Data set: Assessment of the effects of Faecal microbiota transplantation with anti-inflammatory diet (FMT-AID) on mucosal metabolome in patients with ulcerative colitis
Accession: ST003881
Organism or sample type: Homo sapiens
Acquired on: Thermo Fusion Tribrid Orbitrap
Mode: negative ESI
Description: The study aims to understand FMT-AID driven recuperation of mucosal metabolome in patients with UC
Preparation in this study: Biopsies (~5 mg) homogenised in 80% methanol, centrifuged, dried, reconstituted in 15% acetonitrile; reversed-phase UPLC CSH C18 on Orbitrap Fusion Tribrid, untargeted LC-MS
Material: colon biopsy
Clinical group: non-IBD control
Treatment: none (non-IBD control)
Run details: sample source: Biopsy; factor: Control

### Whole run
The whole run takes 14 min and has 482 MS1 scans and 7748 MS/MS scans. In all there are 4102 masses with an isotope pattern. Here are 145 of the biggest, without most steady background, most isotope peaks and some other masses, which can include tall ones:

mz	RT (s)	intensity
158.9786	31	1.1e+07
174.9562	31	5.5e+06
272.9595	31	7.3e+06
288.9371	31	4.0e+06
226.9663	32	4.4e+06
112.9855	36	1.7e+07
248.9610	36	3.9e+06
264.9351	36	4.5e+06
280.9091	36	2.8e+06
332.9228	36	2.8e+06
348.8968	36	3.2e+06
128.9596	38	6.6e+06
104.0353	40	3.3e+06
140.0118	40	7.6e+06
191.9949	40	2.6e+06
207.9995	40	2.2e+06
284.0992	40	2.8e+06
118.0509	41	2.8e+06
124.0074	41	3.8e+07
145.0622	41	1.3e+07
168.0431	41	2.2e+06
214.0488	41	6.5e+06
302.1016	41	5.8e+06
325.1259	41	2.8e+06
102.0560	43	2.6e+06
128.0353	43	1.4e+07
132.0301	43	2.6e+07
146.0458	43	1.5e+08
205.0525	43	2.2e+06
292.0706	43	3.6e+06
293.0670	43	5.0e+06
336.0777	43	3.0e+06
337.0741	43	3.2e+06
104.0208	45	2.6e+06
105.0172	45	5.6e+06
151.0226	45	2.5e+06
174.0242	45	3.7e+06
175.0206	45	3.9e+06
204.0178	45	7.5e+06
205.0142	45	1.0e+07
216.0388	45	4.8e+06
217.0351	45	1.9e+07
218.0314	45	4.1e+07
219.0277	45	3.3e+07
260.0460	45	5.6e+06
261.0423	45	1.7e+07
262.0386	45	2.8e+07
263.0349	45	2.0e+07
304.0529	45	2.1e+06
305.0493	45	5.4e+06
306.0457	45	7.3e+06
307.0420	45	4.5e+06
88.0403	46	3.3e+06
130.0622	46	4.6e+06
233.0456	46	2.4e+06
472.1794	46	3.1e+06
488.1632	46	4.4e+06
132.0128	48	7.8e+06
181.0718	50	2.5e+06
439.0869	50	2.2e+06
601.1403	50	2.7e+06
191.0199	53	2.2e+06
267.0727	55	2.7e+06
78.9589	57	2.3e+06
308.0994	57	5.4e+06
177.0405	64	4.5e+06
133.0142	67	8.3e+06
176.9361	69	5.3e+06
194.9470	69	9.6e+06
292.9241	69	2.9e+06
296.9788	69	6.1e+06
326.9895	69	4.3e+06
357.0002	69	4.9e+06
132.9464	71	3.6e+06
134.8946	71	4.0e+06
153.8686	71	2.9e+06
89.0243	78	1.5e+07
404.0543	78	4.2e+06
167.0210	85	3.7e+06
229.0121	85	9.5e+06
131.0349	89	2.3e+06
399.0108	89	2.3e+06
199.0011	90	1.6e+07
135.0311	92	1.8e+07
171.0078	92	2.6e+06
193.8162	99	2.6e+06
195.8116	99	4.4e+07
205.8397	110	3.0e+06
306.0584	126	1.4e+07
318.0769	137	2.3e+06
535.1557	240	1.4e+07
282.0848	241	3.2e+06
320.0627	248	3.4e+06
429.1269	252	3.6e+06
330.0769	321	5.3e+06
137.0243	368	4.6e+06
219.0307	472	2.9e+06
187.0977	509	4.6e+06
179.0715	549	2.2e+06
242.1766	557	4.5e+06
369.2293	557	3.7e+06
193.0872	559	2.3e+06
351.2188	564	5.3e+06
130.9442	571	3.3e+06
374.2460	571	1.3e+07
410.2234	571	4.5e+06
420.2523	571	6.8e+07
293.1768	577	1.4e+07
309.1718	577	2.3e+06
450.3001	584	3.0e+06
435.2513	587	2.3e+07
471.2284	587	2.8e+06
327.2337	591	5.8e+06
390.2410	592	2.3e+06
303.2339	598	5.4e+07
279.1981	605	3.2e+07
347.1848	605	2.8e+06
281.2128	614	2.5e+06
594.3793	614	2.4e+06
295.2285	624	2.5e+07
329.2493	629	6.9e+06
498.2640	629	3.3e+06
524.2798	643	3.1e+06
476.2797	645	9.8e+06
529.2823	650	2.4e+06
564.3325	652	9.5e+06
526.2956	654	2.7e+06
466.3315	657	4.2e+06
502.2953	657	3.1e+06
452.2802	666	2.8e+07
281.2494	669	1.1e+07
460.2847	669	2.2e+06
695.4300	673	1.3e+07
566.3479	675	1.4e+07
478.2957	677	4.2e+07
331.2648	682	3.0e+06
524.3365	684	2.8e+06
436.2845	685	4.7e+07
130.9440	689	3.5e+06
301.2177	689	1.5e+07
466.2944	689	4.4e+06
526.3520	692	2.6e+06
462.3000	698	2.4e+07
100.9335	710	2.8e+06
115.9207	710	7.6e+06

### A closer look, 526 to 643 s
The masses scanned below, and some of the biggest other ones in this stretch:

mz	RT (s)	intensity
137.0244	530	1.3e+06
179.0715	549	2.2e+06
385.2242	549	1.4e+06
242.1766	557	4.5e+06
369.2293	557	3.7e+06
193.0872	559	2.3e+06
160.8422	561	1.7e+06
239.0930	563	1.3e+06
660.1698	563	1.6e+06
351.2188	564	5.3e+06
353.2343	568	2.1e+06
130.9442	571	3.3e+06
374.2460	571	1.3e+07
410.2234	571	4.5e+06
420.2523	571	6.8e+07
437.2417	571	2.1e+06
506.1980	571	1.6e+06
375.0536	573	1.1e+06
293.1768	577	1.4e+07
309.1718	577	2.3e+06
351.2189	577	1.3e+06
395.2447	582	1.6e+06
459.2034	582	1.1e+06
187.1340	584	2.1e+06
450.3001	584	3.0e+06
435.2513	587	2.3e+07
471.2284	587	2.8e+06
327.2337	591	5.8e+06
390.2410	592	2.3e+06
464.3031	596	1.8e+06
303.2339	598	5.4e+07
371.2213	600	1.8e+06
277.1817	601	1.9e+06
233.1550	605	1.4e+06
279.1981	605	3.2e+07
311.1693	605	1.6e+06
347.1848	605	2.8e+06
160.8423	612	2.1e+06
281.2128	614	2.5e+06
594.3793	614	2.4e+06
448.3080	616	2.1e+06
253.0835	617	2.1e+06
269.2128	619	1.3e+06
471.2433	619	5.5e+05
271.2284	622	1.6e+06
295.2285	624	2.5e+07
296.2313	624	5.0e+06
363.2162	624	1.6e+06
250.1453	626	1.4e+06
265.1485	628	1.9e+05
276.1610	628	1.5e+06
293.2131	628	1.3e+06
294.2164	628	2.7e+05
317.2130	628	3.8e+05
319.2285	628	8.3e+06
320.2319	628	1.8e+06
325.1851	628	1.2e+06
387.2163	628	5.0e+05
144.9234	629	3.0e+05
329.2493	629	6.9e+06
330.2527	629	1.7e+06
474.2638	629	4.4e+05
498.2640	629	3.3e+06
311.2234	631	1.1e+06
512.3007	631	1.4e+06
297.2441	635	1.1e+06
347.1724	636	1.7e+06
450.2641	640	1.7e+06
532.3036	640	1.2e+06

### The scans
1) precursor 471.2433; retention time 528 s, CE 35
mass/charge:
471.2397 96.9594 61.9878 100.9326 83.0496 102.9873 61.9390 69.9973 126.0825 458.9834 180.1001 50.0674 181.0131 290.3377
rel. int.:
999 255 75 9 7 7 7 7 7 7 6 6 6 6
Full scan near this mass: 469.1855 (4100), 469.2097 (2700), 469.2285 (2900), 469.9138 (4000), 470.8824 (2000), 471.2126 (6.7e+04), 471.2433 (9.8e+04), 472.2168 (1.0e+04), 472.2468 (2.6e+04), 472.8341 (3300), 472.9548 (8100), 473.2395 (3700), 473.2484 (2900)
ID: Ion formula probably C24H39O7S-. Confidence 0.81.
Fragment ions:
- 96.9594: HO4S-
- 471.2397: C24H39O7S- (precursor)

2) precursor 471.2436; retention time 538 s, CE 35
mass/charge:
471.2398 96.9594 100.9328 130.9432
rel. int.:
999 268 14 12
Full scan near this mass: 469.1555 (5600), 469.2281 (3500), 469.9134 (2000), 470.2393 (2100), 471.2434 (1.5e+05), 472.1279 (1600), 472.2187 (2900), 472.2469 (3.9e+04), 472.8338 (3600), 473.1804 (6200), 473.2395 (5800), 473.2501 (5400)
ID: Ion C24H39O7S-, likely [M-H]- of C24H40O7S; structure open. Confidence 0.97. Class: Steroids and steroid derivatives.
Fragment ions:
- 96.9594: HO4S-
- 471.2398: C24H39O7S- (precursor)
Ranked candidates for C24H40O7S [M-H]-:
- 3-Ketopetromyzonol sulfate, CC(CCCOS(=O)(=O)O)C1CCC2C3C(O)CC4CC(=O)CCC4(C)C3CC(O)C12C (0.10)
- Ursodeoxycholic acid 3-sulfate, CC(CCC(=O)O)C1CCC2C3C(O)CC4CC(OS(=O)(=O)O)CCC4(C)C3CCC12C (0.10)
- CC(CCC(=O)O)C1CCC2C3CCC4CC(OS(=O)(=O)O)CCC4(C)C3CC(O)C12C (0.06)
- deoxycholic acid 12-sulfate, CC(CCC(=O)O)C1CCC2C3CCC4CC(O)CCC4(C)C3CC(OS(=O)(=O)O)C12C (0.06)
- something else (0.68)

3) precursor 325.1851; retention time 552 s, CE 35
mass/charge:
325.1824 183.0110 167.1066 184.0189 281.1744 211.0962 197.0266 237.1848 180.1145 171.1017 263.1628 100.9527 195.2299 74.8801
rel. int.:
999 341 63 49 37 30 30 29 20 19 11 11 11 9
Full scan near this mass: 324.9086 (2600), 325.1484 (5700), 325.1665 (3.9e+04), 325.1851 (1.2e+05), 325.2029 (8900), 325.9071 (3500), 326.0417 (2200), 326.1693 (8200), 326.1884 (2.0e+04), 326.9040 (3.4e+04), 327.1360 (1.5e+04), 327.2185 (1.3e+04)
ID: Ion C18H29O3S-, likely [M-H]- of C18H30O3S; structure open. Confidence 0.98.
Fragment ions:
- 167.1066: C10H15O2-
- 171.1017: C9H15O3-
- 183.0110: C8H7O3S-
- 184.0189: C8H8O3S-•
- 197.0266: C9H9O3S-
- 237.1848: C15H25O2-
- 325.1824: C18H29O3S- (precursor)
Ranked candidates for C18H30O3S [M-H]-:
- 4-dodecan-2-ylbenzenesulfonic acid, CCCCCCCCCCC(C)c1ccc(S(=O)(=O)O)cc1 (0.24)
- 4-dodecan-3-ylbenzenesulfonic acid, CCCCCCCCCC(CC)c1ccc(S(=O)(=O)O)cc1 (0.23)
- Dodecylbenzenesulfonic acid, CCCCCCCCCCCCc1ccc(S(=O)(=O)O)cc1 (0.05)
- something else (0.48)

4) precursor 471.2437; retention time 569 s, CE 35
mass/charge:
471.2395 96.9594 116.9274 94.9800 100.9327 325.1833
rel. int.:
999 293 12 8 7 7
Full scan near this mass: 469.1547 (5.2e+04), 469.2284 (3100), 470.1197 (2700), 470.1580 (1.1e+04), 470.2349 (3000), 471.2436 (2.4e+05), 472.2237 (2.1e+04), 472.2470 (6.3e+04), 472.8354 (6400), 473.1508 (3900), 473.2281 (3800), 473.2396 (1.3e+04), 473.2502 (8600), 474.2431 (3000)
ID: Ion formula probably C24H39O7S-. Confidence 0.81. Class: Steroids and steroid derivatives.
Fragment ions:
- 96.9594: HO4S-
- 471.2395: C24H39O7S- (precursor)
Ranked candidates for C24H40O7S [M-H]-:
- CC(CCCOS(=O)(=O)O)C1CCCC2C1C(O)CC1C2C(O)CC2CC(=O)CCC21C (0.08)
- CC(CCC(=O)O)C1CCC2C3CCC4CC(O)(OS(=O)(=O)O)CCC4(C)C3CCC12C (0.06)
- Chenodeoxycholic acid sulfate, CC(CCC(=O)O)C1CCC2C3C(OS(=O)(=O)O)CC4CC(O)CCC4(C)C3CCC12C (0.05)
- Ursodeoxycholic acid 3-sulfate, CC(CCC(=O)O)C1CCC2C3C(O)CC4CC(OS(=O)(=O)O)CCC4(C)C3CCC12C (0.05)
- 3-Ketopetromyzonol sulfate, CC(CCCOS(=O)(=O)O)C1CCC2C3C(O)CC4CC(=O)CCC4(C)C3CC(O)C12C (0.05)
- something else (0.71)

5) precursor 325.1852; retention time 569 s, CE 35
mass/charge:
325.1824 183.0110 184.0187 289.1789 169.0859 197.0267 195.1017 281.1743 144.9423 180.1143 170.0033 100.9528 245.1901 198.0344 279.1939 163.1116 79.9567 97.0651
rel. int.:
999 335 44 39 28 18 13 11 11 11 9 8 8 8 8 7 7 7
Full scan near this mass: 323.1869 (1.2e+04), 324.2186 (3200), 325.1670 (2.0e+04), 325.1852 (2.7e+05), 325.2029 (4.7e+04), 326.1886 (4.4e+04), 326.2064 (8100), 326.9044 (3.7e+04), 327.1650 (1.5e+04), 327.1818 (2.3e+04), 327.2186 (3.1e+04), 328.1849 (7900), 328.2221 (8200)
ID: Ion C18H29O3S-, likely [M-H]- of C18H30O3S; structure open. Confidence 0.95. Class: Benzene and substituted derivatives.
Fragment ions:
- 169.0859: C9H13O3-
- 183.0110: C8H7O3S-
- 184.0187: C8H8O3S-•
- 197.0267: C9H9O3S-
- 289.1789: C18H25O3-
- 325.1824: C18H29O3S- (precursor)
Ranked candidates for C18H30O3S [M-H]-:
- 4-dodecan-2-ylbenzenesulfonic acid, CCCCCCCCCCC(C)c1ccc(S(=O)(=O)O)cc1 (0.12)
- 4-dodecan-3-ylbenzenesulfonic acid, CCCCCCCCCC(CC)c1ccc(S(=O)(=O)O)cc1 (0.09)
- Dodecylbenzenesulfonic acid, CCCCCCCCCCCCc1ccc(S(=O)(=O)O)cc1 (0.04)
- something else (0.75)

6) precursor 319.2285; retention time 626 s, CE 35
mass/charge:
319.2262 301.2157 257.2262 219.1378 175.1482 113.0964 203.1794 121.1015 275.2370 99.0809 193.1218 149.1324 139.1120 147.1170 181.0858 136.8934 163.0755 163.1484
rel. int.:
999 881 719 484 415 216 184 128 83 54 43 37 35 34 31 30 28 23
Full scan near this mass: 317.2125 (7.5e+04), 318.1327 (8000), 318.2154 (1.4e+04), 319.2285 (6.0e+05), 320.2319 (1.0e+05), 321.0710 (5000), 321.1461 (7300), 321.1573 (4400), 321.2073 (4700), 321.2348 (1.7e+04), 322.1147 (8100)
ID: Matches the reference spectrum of FA 20:4;O: C20H32O3, ion [M-H]-.
Fragment ions:
- 113.0964: C7H13O-
- 121.1015: C9H13-
- 139.1120: C9H15O-
- 147.1170: C11H15-
- 149.1324: C11H17-
- 163.0755: C10H11O2-
- 163.1484: C12H19-
- 175.1482: C13H19-
- 193.1218: C12H17O2-
- 203.1794: C15H23-
- 219.1378: C14H19O2-
- 257.2262: C19H29-
- 275.2370: C19H31O-
- 301.2157: C20H29O2-
- 319.2262: C20H31O3- (precursor)

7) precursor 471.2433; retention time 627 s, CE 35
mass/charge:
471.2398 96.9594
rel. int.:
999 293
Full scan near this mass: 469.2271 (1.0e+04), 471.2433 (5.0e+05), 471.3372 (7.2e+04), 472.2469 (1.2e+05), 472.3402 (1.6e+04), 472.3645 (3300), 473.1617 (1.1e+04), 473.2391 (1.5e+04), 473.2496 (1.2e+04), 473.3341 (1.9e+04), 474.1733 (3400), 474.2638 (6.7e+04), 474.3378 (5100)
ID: Ion C24H39O7S-, likely [M-H]- of C24H40O7S; structure open. Confidence 0.97. Class: Steroids and steroid derivatives.
Fragment ions:
- 96.9594: HO4S-
- 471.2398: C24H39O7S- (precursor)
Ranked candidates for C24H40O7S [M-H]-:
- 3-Ketopetromyzonol sulfate, CC(CCCOS(=O)(=O)O)C1CCC2C3C(O)CC4CC(=O)CCC4(C)C3CC(O)C12C (0.10)
- Ursodeoxycholic acid 3-sulfate, CC(CCC(=O)O)C1CCC2C3C(O)CC4CC(OS(=O)(=O)O)CCC4(C)C3CCC12C (0.10)
- CC(CCC(=O)O)C1CCC2C3CCC4CC(OS(=O)(=O)O)CCC4(C)C3CC(O)C12C (0.06)
- deoxycholic acid 12-sulfate, CC(CCC(=O)O)C1CCC2C3CCC4CC(O)CCC4(C)C3CC(OS(=O)(=O)O)C12C (0.06)
- something else (0.68)

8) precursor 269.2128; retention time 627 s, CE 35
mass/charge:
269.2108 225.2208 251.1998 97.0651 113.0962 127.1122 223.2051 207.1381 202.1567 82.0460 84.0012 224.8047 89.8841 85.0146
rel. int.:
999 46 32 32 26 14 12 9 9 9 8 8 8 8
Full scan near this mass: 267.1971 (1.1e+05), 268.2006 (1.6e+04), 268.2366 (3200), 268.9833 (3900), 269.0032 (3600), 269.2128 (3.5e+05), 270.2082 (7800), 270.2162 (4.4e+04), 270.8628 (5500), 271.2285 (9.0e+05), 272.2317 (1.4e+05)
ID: Composition C16H29O3-; not identified further. Confidence 1.00.
Fragment ions:
- 97.0651: C6H9O-
- 113.0962: C7H13O-
- 127.1122: C8H15O-
- 207.1381: C13H19O2-
- 223.2051: C15H27O-
- 225.2208: C15H29O-
- 251.1998: C16H27O2-
- 269.2108: C16H29O3- (precursor)

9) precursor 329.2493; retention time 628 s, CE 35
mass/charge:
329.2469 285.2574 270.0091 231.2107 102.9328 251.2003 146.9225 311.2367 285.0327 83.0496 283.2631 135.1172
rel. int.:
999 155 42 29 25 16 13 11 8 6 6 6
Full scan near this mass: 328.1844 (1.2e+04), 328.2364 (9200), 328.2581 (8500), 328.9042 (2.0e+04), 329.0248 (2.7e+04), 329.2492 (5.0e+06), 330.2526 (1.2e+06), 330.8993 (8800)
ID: Likely the lipid FA 22:5 (C22H34O2, [M-H]-). Confidence 0.80.
Fragment ions:
- 231.2107: C17H27-
- 251.2003: C16H27O2-
- 285.2574: C21H33-
- 311.2367: C22H31O-
- 329.2469: C22H33O2- (precursor)

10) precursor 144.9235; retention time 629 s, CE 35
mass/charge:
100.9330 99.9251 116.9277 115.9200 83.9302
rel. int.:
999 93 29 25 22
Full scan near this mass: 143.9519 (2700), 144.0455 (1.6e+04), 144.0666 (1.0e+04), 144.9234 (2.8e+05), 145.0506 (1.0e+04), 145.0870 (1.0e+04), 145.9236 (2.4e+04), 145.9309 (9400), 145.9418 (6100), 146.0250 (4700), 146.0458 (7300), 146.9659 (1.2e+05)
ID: Reads as inorganic or metal-containing ion. Confidence 0.80.

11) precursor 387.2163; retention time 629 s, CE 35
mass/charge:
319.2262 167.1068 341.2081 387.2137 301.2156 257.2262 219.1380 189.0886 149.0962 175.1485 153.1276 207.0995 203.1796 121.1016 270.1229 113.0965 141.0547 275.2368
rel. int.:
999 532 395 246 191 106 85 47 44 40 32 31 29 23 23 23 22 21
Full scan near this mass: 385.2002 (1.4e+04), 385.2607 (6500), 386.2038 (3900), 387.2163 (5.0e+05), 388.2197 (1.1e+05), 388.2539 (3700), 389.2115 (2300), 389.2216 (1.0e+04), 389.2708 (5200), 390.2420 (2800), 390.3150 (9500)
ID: Appears at about the same time as scan 6, and together they fit one molecule, C20H32O3, as [M-H]- there and [M-H+HCOONa]- here. So this ion is probably C21H32NaO5-.
Fragment ions:
- 149.0962: C10H13O-
- 167.1068: C10H15O2-
- 189.0886: C10H14NaO2-
- 219.1380: C14H19O2-
- 257.2262: C19H29-
- 301.2156: C20H29O2-
- 319.2262: C20H31O3-
- 341.2081: C20H30NaO3-
- 387.2137: C21H32NaO5- (precursor)

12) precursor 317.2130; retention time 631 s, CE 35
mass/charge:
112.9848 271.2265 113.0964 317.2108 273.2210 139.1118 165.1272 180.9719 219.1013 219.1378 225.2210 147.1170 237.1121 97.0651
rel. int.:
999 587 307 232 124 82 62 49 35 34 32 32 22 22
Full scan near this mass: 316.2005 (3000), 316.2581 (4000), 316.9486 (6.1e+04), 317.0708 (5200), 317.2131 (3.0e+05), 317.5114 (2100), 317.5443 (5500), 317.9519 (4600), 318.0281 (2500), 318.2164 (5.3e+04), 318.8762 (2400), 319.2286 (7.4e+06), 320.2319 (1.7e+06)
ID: Ion formula probably C20H29O3-. Much of the strong signal is not assigned to this ion.

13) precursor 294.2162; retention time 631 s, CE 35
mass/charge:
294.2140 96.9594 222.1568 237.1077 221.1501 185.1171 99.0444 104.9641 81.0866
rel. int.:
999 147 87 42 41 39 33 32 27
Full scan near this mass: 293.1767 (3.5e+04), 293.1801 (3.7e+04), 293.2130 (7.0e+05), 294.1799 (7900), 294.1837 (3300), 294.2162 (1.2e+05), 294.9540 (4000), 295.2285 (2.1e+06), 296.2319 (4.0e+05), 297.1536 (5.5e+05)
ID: Composition C18H29O3-; not identified further. What was isolated is the M+1 isotope of that ion.

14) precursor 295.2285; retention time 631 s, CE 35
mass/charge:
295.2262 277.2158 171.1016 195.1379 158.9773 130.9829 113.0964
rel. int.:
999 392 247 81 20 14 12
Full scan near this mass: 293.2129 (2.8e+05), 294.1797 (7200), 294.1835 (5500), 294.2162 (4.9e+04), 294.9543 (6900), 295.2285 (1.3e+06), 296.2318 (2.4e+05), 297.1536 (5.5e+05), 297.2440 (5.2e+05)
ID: Composition C18H31O3-; not identified further. Confidence 1.00. Class: Fatty Acyls.
Fragment ions:
- 171.1016: C9H15O3-
- 195.1379: C12H19O2-
- 277.2158: C18H29O2-
- 295.2262: C18H31O3- (precursor)

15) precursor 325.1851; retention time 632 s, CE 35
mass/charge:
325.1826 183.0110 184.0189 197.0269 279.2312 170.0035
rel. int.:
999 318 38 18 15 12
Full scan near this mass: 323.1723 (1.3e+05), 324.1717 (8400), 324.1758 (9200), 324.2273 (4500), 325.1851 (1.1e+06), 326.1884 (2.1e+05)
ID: Tentatively 4-dodecan-6-ylbenzenesulfonic acid, CCCCCCC(CCCCC)c1ccc(S(=O)(=O)O)cc1 or a related isomer (C18H30O3S, [M-H]-). Confidence 0.52. Class: Benzene and substituted derivatives.
Fragment ions:
- 183.0110: C8H7O3S-
- 184.0189: C8H8O3S-•
- 197.0269: C9H9O3S-
- 325.1826: C18H29O3S- (precursor)

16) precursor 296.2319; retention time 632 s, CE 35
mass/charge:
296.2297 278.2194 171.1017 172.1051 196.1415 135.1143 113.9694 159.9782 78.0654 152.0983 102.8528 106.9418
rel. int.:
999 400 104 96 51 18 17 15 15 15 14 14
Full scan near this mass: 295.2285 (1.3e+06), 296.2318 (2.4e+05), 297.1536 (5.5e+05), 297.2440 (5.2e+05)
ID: Composition C18H31O3-; not identified further. What was isolated is the M+1 isotope of that ion.

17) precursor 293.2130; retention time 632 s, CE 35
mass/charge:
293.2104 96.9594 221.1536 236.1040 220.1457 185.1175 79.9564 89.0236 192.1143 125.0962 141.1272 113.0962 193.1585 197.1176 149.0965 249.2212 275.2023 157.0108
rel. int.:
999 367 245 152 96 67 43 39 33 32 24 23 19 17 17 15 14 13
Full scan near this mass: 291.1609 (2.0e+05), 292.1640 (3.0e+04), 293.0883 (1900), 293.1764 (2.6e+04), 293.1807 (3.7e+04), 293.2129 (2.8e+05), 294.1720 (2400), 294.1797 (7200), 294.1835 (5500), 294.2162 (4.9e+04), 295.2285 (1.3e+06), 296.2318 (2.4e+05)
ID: Composition C18H29O3-; not identified further.

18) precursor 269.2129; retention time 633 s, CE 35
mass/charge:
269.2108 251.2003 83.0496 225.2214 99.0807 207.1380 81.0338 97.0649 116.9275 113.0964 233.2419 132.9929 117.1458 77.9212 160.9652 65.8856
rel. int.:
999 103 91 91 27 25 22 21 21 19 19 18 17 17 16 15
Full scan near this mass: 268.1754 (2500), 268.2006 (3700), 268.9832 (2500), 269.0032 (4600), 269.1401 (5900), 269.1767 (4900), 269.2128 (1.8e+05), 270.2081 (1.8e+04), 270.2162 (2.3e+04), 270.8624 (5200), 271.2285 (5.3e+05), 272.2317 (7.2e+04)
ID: Composition C16H29O3-; not identified further. Confidence 1.00.
Fragment ions:
- 81.0338: C5H5O-
- 83.0496: C5H7O-
- 97.0649: C6H9O-
- 99.0807: C6H11O-
- 113.0964: C7H13O-
- 207.1380: C13H19O2-
- 225.2214: C15H29O-
- 251.2003: C16H27O2-
- 269.2108: C16H29O3- (precursor)

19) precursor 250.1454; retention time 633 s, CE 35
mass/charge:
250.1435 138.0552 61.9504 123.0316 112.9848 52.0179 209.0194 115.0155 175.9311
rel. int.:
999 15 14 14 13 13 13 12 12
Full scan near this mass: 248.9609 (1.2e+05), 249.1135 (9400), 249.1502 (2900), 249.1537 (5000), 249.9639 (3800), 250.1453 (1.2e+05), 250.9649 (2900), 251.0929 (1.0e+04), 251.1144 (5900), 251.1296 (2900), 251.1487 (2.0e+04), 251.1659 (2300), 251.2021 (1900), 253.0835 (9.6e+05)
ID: Ion formula probably C14H20NO3-.

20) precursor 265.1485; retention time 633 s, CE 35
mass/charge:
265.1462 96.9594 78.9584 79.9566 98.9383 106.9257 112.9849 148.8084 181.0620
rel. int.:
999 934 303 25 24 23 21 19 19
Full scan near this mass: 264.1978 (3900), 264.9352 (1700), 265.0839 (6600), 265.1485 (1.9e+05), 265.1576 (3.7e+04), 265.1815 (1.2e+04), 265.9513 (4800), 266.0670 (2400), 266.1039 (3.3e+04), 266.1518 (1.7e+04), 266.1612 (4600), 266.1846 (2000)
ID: Ion C12H25O4S-, likely [M-H]- of C12H26O4S; structure open. A better scan would help confirm this. Confidence 0.80.
Fragment ions:
- 96.9594: HO4S-
- 265.1462: C12H25O4S- (precursor)
Ranked candidates for C12H26O4S [M-H]-:
- Dodecyl sulfate, CCCCCCCCCCCCOS(=O)(=O)O (0.24)
- dodecan-5-yl hydrogen sulfate, CCCCCCCC(CCCC)OS(=O)(=O)O (0.05)
- dodecan-6-yl hydrogen sulfate, CCCCCCC(CCCCC)OS(=O)(=O)O (0.05)
- 2-methylundecyl hydrogen sulfate, CCCCCCCCCC(C)COS(=O)(=O)O (0.04)
- 7-methylundecyl hydrogen sulfate, CCCCC(C)CCCCCCOS(=O)(=O)O (0.04)
- something else (0.58)

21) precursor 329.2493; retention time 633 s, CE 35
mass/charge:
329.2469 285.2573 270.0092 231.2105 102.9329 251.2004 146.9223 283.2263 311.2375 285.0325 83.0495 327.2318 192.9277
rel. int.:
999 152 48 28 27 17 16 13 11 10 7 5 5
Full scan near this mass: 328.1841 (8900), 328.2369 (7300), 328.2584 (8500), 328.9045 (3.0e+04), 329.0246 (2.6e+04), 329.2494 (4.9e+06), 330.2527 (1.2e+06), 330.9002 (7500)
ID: Likely the lipid FA 22:5 (C22H34O2, [M-H]-). Confidence 0.80.
Fragment ions:
- 83.0495: C5H7O-
- 231.2105: C17H27-
- 251.2004: C16H27O2-
- 285.2573: C21H33-
- 311.2375: C22H31O-
- 329.2469: C22H33O2- (precursor)

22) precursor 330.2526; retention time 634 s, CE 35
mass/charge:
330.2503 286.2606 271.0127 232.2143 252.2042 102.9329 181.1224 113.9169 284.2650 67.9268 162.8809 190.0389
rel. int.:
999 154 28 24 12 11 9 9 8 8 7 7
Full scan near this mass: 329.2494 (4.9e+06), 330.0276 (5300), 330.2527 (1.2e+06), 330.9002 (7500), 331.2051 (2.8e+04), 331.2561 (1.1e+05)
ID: Ion formula probably C22H33O2-. What was isolated is the M+1 isotope of that ion.

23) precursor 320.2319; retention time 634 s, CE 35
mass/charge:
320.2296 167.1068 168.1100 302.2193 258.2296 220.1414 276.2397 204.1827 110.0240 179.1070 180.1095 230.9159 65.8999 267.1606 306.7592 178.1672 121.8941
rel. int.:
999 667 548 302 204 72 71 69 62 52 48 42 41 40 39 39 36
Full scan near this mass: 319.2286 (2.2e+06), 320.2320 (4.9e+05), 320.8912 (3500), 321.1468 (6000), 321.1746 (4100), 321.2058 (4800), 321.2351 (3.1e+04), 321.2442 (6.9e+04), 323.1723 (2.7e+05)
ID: Composition C20H31O3-; not identified further. What was isolated is the M+1 isotope of that ion.

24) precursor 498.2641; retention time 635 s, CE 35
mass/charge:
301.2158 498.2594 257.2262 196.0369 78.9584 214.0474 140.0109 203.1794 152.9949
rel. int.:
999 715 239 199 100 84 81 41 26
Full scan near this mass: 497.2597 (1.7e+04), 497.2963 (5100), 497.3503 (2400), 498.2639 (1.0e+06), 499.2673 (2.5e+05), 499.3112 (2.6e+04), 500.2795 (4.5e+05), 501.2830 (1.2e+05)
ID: [M-H]- of LPE 20:5, C25H42NO7P (rule-based lipid annotation). The chain is known only by its carbons and double bonds.
Fragment ions:
- 78.9584: O3P-
- 140.0109: C2H7NO4P-
- 196.0369: C5H11NO5P-
- 203.1794: C15H23-
- 214.0474: C5H13NO6P-
- 257.2262: C19H29-
- 301.2158: C20H29O2-
- 498.2594: C25H41NO7P- (precursor)

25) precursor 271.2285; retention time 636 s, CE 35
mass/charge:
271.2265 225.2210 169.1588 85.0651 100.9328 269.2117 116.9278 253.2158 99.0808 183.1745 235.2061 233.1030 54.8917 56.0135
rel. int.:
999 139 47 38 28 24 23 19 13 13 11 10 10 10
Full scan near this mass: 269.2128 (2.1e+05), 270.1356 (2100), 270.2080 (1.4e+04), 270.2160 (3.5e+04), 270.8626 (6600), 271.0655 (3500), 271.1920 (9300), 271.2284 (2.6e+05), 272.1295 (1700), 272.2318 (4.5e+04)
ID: Composition C16H31O3-; not identified further. May be an in-source fragment. Confidence 1.00.
Fragment ions:
- 85.0651: C5H9O-
- 99.0808: C6H11O-
- 169.1588: C11H21O-
- 183.1745: C12H23O-
- 225.2210: C15H29O-
- 235.2061: C16H27O-
- 253.2158: C16H29O2-
- 271.2265: C16H31O3- (precursor)

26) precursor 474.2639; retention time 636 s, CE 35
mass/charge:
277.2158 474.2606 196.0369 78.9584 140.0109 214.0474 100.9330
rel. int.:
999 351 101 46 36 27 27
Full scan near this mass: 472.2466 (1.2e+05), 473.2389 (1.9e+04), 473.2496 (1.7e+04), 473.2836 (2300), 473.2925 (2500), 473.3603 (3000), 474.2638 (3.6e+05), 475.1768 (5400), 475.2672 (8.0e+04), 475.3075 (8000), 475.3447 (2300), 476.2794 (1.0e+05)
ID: [M-H]- of LPE 18:3, C23H42NO7P (rule-based lipid annotation).
Fragment ions:
- 78.9584: O3P-
- 196.0369: C5H11NO5P-
- 277.2158: C18H29O2-
- 474.2606: C23H41NO7P- (precursor)

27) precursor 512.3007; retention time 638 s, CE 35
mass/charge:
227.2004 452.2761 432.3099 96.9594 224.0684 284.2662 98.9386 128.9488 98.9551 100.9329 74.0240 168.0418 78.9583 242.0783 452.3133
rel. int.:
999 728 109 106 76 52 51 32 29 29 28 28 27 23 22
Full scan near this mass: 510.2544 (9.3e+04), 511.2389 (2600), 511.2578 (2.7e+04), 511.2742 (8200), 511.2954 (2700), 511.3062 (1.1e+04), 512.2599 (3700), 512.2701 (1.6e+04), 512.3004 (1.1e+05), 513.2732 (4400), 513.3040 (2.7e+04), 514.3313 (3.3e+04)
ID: Lipid: LPC 14:0 (C22H46NO7P, [M+HCOO]-).
Fragment ions:
- 224.0684: C7H15NO5P-
- 227.2004: C14H27O2-
- 452.2761: C21H43NO7P-

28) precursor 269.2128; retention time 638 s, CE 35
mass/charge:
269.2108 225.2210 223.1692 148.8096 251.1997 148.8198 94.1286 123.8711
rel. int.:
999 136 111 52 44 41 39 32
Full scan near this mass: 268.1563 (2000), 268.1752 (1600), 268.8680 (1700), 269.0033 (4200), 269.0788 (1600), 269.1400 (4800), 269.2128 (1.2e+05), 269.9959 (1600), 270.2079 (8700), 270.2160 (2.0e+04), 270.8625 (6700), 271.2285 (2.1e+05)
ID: Composition C16H29O3-; not identified further. Confidence 0.94.
Fragment ions:
- 223.1692: C14H23O2-
- 225.2210: C15H29O-
- 251.1997: C16H27O2-
- 269.2108: C16H29O3- (precursor)

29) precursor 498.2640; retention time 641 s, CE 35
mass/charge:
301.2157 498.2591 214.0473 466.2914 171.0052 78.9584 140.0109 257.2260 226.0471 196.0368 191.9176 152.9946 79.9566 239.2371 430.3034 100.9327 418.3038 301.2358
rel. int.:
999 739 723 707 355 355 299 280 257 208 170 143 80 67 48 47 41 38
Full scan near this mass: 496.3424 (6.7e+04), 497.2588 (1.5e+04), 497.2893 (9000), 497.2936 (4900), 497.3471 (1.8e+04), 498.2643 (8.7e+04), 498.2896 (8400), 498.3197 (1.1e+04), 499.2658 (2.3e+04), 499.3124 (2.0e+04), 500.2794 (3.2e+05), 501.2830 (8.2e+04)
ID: Fragments are those of a lysophosphatidylethanolamine. Mass fits LPE 20:5, C25H42NO7P, as [M-H]-. Double-bond position and branching are not determined.
Fragment ions:
- 78.9584: O3P-
- 140.0109: C2H7NO4P-
- 152.9946: C3H6O5P-
- 171.0052: C3H8O6P-
- 196.0368: C5H11NO5P-
- 214.0473: C5H13NO6P-
- 226.0471: C6H13NO6P-
- 239.2371: C16H31O-
- 257.2260: C19H29-
- 301.2157: C20H29O2-
- 498.2591: C25H41NO7P- (precursor)

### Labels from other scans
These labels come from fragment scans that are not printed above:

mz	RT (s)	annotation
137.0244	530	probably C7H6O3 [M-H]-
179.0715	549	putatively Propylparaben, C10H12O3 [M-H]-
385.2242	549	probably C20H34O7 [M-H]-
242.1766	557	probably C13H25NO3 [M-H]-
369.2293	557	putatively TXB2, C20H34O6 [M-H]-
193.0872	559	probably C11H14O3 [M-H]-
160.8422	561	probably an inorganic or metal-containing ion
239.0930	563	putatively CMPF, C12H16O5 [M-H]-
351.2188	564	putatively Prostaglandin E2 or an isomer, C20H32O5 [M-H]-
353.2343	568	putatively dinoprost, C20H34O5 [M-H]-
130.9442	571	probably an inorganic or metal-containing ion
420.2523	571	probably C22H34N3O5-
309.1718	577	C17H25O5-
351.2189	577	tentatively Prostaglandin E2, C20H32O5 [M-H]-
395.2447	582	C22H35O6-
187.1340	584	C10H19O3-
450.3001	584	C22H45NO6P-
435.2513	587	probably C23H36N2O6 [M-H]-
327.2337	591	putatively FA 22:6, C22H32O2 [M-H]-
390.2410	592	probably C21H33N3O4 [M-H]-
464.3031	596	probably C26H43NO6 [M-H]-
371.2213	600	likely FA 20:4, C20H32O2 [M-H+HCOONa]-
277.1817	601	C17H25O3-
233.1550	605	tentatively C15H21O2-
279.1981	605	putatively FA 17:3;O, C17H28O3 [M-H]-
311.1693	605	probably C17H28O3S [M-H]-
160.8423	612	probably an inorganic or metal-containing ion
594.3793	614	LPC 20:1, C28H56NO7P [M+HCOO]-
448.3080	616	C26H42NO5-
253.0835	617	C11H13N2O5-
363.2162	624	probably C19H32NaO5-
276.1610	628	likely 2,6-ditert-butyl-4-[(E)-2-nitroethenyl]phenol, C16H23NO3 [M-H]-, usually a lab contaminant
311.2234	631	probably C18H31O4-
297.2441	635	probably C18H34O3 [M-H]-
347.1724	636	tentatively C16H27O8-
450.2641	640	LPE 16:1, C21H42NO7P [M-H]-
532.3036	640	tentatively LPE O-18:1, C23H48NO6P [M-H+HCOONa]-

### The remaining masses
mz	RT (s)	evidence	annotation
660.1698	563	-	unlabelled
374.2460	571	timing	probably [M-H]- of the molecule that gives 420.2523 (C21H33N3O3)
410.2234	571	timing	probably [M+Cl]- of the molecule that gives 420.2523 (C21H33N3O3)
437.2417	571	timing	probably [M+NO3]- of the molecule that gives 420.2523 (C21H33N3O3)
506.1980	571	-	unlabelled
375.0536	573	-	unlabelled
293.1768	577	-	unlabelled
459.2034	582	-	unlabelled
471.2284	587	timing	probably [M+Cl]- of the molecule that gives 435.2513 (C23H36N2O6)
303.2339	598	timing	probably [M-H]- of the molecule that gives 371.2213 (likely FA 20:4)
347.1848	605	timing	probably [M-H+HCOONa]- of the molecule that gives 279.1981 (putatively FA 17:3;O)
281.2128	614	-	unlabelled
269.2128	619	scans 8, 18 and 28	C16H29O3-
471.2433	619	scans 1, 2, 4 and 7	probably C24H40O7S [M-H]-
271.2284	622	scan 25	C16H31O3-
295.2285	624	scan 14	C18H31O3-
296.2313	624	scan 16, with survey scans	probably an isotope peak of 295.2285
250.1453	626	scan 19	tentatively C14H20NO3-
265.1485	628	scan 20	probably C12H26O4S [M-H]-
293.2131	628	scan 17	probably C18H29O3-
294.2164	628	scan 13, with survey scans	probably an isotope peak of 293.2131
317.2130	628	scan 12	tentatively C20H29O3- (the spectrum may be mixed)
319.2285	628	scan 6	putatively FA 20:4;O, C20H32O3 [M-H]-
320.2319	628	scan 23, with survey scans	probably an isotope peak of 319.2285
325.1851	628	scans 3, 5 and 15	tentatively 4-dodecan-6-ylbenzenesulfonic acid or an isomer, C18H30O3S [M-H]-, usually a lab contaminant
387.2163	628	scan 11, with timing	probably [M-H+HCOONa]- of the molecule that gives 319.2285 (putatively FA 20:4;O)
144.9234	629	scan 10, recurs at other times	probably an inorganic or metal-containing ion (perhaps background, or a peak's tail)
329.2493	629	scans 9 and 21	likely FA 22:5, C22H34O2 [M-H]-
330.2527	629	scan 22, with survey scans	probably an isotope peak of 329.2493
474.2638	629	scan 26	LPE 18:3, C23H42NO7P [M-H]-
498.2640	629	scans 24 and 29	LPE 20:5, C25H42NO7P [M-H]-
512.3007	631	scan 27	LPC 14:0, C22H46NO7P [M+HCOO]-

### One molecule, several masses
- At 571 s, 4 masses probably come from one molecule, C21H33N3O3: 420.2523 [M+HCOO]-, 374.2460 [M-H]-, 410.2234 [M+Cl]- and 437.2417 [M+NO3]-.
- At 587 s, 2 masses probably come from one molecule, C23H36N2O6: 435.2513 [M-H]- and 471.2284 [M+Cl]-.
- At 600 s, 2 masses probably come from one molecule, likely FA 20:4 (C20H32O2): 371.2213 [M-H+HCOONa]- and 303.2339 [M-H]-.
- At 605 s, 2 masses probably come from one molecule, putatively FA 17:3;O (C17H28O3): 279.1981 [M-H]- and 347.1848 [M-H+HCOONa]-.
- At 628 s, 2 masses probably come from one molecule, putatively FA 20:4;O (C20H32O3): 319.2285 [M-H]- and 387.2163 [M-H+HCOONa]-.